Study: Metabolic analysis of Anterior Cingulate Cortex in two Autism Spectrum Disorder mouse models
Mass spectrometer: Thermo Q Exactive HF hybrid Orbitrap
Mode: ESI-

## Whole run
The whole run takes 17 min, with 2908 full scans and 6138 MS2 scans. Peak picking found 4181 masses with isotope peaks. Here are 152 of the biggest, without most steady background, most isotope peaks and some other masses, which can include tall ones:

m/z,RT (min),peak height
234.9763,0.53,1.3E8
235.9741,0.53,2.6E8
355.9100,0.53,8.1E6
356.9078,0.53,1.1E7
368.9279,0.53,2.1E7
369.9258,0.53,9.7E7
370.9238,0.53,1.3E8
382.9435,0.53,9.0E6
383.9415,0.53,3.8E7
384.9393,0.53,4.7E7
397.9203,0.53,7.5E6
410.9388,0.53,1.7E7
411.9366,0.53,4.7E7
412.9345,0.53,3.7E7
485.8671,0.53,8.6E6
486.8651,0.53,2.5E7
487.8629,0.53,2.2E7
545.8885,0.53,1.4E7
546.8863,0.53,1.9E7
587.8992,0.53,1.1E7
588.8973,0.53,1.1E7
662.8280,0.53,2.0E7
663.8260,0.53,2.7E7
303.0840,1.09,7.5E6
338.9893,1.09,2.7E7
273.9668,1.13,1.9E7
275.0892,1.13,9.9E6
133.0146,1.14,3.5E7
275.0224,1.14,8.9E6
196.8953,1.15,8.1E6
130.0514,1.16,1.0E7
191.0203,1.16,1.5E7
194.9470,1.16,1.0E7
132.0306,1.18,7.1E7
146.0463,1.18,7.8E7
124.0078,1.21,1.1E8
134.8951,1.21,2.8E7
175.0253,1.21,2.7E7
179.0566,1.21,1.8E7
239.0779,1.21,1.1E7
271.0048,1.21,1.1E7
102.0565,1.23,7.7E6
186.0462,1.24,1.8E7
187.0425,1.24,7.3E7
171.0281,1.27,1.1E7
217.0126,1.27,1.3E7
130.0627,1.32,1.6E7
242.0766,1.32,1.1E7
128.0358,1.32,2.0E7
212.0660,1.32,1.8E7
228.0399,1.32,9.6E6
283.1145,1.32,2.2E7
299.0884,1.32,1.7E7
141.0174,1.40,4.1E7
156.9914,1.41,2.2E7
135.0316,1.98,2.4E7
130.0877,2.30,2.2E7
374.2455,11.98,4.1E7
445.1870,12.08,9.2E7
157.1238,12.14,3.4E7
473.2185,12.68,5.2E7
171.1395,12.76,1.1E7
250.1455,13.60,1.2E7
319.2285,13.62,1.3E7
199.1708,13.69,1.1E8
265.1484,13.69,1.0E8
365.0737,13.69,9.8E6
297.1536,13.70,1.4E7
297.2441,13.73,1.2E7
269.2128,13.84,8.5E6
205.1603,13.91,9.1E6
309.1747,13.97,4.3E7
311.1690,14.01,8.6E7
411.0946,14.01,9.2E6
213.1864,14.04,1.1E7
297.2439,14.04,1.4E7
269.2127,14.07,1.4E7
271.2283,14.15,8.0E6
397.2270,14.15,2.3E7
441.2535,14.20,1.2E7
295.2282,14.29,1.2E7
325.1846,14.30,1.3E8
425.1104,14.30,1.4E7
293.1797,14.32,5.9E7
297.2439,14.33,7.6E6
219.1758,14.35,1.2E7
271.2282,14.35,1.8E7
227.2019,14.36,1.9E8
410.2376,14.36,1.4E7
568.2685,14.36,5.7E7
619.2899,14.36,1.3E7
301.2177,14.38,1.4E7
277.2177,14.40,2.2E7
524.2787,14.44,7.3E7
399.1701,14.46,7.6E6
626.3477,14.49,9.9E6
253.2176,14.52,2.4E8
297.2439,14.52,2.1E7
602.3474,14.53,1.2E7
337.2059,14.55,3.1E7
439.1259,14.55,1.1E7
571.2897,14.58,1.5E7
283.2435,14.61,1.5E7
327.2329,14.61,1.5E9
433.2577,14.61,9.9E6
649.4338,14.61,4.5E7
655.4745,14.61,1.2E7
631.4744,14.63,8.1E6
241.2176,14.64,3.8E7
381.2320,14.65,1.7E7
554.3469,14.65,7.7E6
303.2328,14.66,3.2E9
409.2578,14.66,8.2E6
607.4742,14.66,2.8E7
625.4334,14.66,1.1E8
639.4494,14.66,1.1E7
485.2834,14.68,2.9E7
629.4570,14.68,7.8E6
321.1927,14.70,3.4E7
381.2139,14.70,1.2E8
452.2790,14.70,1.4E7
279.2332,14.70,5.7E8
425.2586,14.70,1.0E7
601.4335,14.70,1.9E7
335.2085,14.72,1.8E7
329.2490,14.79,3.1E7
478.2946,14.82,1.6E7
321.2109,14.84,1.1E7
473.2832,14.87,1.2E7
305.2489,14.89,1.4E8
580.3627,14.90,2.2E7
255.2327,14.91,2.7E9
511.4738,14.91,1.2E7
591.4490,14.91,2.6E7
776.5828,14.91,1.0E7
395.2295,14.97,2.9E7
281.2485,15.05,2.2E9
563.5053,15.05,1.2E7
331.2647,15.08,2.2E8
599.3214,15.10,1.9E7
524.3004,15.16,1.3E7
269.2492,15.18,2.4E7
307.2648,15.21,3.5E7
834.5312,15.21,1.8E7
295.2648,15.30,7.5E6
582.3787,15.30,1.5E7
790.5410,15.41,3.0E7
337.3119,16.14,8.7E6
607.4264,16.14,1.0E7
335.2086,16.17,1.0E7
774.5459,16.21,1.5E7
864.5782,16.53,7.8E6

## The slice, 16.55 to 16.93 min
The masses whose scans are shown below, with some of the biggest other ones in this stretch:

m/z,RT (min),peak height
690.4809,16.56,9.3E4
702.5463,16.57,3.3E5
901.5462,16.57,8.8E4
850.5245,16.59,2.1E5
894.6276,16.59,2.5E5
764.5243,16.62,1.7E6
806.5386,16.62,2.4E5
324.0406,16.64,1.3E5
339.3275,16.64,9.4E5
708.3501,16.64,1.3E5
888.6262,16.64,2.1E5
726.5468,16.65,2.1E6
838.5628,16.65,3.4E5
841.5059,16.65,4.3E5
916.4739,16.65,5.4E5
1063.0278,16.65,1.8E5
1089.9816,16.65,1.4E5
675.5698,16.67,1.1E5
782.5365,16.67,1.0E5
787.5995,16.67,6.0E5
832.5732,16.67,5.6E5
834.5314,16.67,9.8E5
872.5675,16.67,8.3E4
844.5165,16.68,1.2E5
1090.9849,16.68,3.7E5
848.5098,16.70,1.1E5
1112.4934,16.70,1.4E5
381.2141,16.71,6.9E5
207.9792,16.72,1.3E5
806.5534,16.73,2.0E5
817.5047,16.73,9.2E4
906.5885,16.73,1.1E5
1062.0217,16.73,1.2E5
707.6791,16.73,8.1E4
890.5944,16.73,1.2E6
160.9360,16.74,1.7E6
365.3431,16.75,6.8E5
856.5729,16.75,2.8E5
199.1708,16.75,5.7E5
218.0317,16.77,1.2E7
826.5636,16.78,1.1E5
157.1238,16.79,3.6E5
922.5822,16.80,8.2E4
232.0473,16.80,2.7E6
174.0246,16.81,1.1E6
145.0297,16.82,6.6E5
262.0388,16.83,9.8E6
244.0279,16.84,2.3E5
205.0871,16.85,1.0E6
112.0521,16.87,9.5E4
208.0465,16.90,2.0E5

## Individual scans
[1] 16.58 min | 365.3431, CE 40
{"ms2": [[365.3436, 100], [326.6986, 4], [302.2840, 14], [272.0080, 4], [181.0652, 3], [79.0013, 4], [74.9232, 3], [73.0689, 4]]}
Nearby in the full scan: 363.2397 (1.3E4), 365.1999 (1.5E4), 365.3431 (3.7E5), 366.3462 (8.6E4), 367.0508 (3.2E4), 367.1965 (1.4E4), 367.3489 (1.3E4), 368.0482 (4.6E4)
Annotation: Tentative composition C24H45O2-.

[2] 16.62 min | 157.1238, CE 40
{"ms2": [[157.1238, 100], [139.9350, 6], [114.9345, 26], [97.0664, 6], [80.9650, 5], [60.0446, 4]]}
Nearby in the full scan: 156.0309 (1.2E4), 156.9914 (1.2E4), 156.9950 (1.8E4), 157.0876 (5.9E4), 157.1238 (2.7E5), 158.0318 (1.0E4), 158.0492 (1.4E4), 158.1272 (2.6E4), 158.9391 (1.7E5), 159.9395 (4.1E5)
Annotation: Tentative composition C9H17O2-.

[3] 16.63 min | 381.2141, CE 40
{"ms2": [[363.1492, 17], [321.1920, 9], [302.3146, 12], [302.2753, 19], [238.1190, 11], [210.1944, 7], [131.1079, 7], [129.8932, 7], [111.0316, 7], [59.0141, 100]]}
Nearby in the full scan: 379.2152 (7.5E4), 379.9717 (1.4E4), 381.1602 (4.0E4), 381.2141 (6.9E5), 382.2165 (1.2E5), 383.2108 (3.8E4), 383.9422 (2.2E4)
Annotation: Candidate ion formulas, none certain: C17H33O9- 0.78. Under C17H33O9-: fragment formulas: 321.1920 C15H29O7-, 131.1079 C7H15O2-, 59.0141 C2H3O2-. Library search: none.

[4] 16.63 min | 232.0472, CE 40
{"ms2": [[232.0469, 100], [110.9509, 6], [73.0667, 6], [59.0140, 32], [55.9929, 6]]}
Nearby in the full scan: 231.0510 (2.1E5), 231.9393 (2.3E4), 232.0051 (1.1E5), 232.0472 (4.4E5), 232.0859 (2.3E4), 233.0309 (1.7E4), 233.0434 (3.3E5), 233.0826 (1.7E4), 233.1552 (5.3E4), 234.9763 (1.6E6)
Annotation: Tentative composition C8H10NO7-. This scan alone may not settle the call. Estimated probability 0.73.
Structure candidates for C8H11NO7 [M-H]-, most likely first: 0.14 2,3-diacetyloxy-4-amino-4-oxobutanoic acid, CC(=O)OC(C(N)=O)C(OC(C)=O)C(=O)O; 0.03 CC(=O)OC1COC2C(O[N+](=O)[O-])COC12; 0.83 not listed
Peak assignments: 232.0469 = C8H10NO7- precursor; 59.0140 = C2H3O2-

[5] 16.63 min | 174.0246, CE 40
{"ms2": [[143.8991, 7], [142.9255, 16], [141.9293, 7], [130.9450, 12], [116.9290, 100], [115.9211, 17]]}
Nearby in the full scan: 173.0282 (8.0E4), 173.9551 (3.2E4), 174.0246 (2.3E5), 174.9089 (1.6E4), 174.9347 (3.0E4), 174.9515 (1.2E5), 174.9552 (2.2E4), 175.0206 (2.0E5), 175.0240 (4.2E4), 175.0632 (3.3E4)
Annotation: Likely inorganic or metal-containing ion. Estimated probability 0.80.

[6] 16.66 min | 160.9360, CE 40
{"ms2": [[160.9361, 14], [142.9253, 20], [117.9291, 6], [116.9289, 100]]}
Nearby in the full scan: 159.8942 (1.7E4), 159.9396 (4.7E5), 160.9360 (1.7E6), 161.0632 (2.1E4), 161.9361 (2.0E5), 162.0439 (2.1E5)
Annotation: Likely inorganic or metal-containing ion. Estimated probability 0.80.

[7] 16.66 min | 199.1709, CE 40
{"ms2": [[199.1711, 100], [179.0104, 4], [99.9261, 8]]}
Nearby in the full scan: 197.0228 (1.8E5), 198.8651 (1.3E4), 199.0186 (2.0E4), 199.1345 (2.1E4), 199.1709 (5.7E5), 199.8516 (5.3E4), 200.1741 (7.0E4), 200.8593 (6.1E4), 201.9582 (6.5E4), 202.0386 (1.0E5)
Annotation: Tentative composition C12H23O2-. This scan alone may not settle the call.

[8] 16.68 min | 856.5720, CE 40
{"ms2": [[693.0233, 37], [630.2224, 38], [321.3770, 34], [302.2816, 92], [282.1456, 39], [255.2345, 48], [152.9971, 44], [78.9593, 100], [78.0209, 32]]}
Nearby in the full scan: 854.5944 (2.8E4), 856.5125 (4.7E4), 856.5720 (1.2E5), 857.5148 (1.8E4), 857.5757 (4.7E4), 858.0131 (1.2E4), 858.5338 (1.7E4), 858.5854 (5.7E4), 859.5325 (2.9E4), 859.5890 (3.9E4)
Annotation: Tentative composition C46H83NO11P-. This scan alone may not settle the call.

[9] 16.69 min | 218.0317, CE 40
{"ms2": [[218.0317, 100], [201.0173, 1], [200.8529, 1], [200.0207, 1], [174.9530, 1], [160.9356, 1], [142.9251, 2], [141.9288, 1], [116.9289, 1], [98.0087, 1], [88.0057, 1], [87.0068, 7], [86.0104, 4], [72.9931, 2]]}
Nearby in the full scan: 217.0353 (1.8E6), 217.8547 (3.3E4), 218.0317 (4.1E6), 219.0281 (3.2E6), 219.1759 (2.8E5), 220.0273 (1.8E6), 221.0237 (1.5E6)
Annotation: Likely inorganic or metal-containing ion. This scan alone may not settle the call. Estimated probability 0.78.

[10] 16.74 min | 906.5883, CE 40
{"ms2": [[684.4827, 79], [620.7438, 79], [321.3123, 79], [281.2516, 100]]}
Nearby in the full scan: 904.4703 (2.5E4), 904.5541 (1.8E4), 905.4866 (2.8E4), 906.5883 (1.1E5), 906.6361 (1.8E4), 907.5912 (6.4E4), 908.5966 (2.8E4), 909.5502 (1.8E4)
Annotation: Tentative composition C50H85NO11P-. Some main peaks are unassigned, so the spectrum may be mixed.

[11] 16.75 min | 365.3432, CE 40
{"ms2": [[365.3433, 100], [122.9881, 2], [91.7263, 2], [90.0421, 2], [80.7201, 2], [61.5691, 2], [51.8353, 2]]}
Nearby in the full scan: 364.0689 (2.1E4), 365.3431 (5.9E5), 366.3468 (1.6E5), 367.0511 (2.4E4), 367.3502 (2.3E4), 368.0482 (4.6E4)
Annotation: Ion formula C24H45O2-; adduct and structure open. This scan alone may not settle the call.

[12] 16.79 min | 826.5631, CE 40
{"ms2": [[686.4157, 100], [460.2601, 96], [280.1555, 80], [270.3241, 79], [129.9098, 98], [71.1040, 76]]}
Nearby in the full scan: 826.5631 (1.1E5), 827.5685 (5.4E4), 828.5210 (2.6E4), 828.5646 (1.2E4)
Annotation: Tentative composition C45H81NO10P-.

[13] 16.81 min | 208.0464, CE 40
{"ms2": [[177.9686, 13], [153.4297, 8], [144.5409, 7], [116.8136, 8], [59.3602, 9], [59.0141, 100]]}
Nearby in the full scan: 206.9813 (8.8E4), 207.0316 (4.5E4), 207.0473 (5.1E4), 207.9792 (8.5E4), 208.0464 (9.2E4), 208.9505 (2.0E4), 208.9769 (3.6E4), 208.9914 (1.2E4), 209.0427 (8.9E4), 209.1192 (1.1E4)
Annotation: Tentative composition C6H10NO7-. This scan alone may not settle the call. Estimated probability 0.79.
Peak assignments: 59.0141 = C2H3O2-

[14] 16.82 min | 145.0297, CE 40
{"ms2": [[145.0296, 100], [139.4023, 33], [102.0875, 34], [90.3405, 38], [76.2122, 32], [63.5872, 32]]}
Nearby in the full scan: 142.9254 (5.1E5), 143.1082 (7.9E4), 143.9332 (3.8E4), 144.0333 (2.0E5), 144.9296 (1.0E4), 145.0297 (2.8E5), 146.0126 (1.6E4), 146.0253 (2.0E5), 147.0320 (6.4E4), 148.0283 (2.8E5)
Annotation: Ion formula C9H5O2-; adduct and structure open. This scan alone may not settle the call. Some main peaks are unassigned, so the spectrum may be mixed.

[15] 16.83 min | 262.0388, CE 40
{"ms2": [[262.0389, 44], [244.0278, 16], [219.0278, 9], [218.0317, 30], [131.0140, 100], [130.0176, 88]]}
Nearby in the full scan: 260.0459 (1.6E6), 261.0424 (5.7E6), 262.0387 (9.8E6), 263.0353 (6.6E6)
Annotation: Likely metal adduct ion. Estimated probability 0.60.

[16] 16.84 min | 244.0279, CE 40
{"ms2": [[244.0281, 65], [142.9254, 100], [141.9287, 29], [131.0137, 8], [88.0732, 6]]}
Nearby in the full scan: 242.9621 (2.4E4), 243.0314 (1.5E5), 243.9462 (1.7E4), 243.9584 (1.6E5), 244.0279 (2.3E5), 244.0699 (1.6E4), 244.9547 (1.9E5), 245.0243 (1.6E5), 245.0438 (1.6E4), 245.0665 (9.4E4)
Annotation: Likely inorganic or metal-containing ion. Estimated probability 0.80.

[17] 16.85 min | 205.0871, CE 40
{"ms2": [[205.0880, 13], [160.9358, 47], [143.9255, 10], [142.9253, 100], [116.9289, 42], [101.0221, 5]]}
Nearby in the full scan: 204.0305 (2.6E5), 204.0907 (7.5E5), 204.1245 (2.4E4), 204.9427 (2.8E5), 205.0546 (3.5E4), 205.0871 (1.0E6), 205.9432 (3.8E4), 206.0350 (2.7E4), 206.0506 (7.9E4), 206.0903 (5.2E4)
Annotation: Likely inorganic or metal-containing ion. Estimated probability 0.80.

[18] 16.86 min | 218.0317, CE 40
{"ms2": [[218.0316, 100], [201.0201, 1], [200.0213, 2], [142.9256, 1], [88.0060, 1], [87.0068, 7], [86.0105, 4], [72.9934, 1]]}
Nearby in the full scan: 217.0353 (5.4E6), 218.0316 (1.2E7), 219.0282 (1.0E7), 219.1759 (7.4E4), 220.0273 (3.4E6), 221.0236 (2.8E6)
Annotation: Mass differences fit H2O to 200.0213. No formula scored well. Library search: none.

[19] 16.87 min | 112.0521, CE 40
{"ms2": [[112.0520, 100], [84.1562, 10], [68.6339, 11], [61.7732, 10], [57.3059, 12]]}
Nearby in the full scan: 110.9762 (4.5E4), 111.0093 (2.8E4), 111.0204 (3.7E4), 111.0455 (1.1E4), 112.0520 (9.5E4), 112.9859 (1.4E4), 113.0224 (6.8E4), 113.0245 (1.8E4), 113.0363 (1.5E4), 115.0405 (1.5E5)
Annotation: Tentative composition C4H6N3O-. This scan alone may not settle the call.

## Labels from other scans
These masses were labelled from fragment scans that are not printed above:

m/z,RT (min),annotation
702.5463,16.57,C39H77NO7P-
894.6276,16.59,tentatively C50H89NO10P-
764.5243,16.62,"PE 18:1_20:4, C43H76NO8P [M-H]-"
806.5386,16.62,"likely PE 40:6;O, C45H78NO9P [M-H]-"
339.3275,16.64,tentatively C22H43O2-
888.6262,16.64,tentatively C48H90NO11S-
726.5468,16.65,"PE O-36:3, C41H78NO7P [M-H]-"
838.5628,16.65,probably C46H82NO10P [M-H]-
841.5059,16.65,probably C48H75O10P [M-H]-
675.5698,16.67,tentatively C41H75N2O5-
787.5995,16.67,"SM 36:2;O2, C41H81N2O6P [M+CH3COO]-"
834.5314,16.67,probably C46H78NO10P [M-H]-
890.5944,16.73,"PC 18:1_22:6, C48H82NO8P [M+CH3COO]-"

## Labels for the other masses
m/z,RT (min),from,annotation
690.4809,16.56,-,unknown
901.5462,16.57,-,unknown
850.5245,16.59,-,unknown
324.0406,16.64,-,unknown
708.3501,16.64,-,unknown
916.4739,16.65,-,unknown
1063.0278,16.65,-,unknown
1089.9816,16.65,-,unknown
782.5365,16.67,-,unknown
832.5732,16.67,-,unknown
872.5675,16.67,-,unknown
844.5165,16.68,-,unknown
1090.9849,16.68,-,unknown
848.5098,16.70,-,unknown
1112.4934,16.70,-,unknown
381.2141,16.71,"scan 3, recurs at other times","unknown (perhaps background, or a peak's tail)"
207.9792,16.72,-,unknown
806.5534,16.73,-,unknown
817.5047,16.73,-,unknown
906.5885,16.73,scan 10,tentatively C50H85NO11P- (the spectrum may be mixed)
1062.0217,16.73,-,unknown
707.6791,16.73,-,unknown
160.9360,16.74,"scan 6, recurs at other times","probably an inorganic or metal-containing ion (perhaps background, or a peak's tail)"
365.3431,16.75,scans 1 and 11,tentatively C24H45O2-
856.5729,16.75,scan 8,tentatively C46H83NO11P-
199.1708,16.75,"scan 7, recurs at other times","tentatively C12H23O2- (perhaps background, or a peak's tail)"
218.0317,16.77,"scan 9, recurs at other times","probably an inorganic or metal-containing ion (perhaps background, or a peak's tail)"
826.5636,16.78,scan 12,tentatively C45H81NO10P-
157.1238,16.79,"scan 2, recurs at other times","tentatively C9H17O2- (perhaps background, or a peak's tail)"
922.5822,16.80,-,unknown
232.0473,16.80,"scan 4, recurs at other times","tentatively C8H10NO7- (perhaps background, or a peak's tail)"
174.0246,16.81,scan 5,probably an inorganic or metal-containing ion
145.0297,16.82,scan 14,probably C9H5O2- (the spectrum may be mixed)
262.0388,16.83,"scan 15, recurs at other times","probably a metal adduct ion (perhaps background, or a peak's tail)"
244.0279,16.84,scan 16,probably an inorganic or metal-containing ion
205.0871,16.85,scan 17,probably an inorganic or metal-containing ion
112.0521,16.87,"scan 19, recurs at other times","tentatively C4H6N3O- (perhaps background, or a peak's tail)"
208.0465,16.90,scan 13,tentatively C6H10NO7-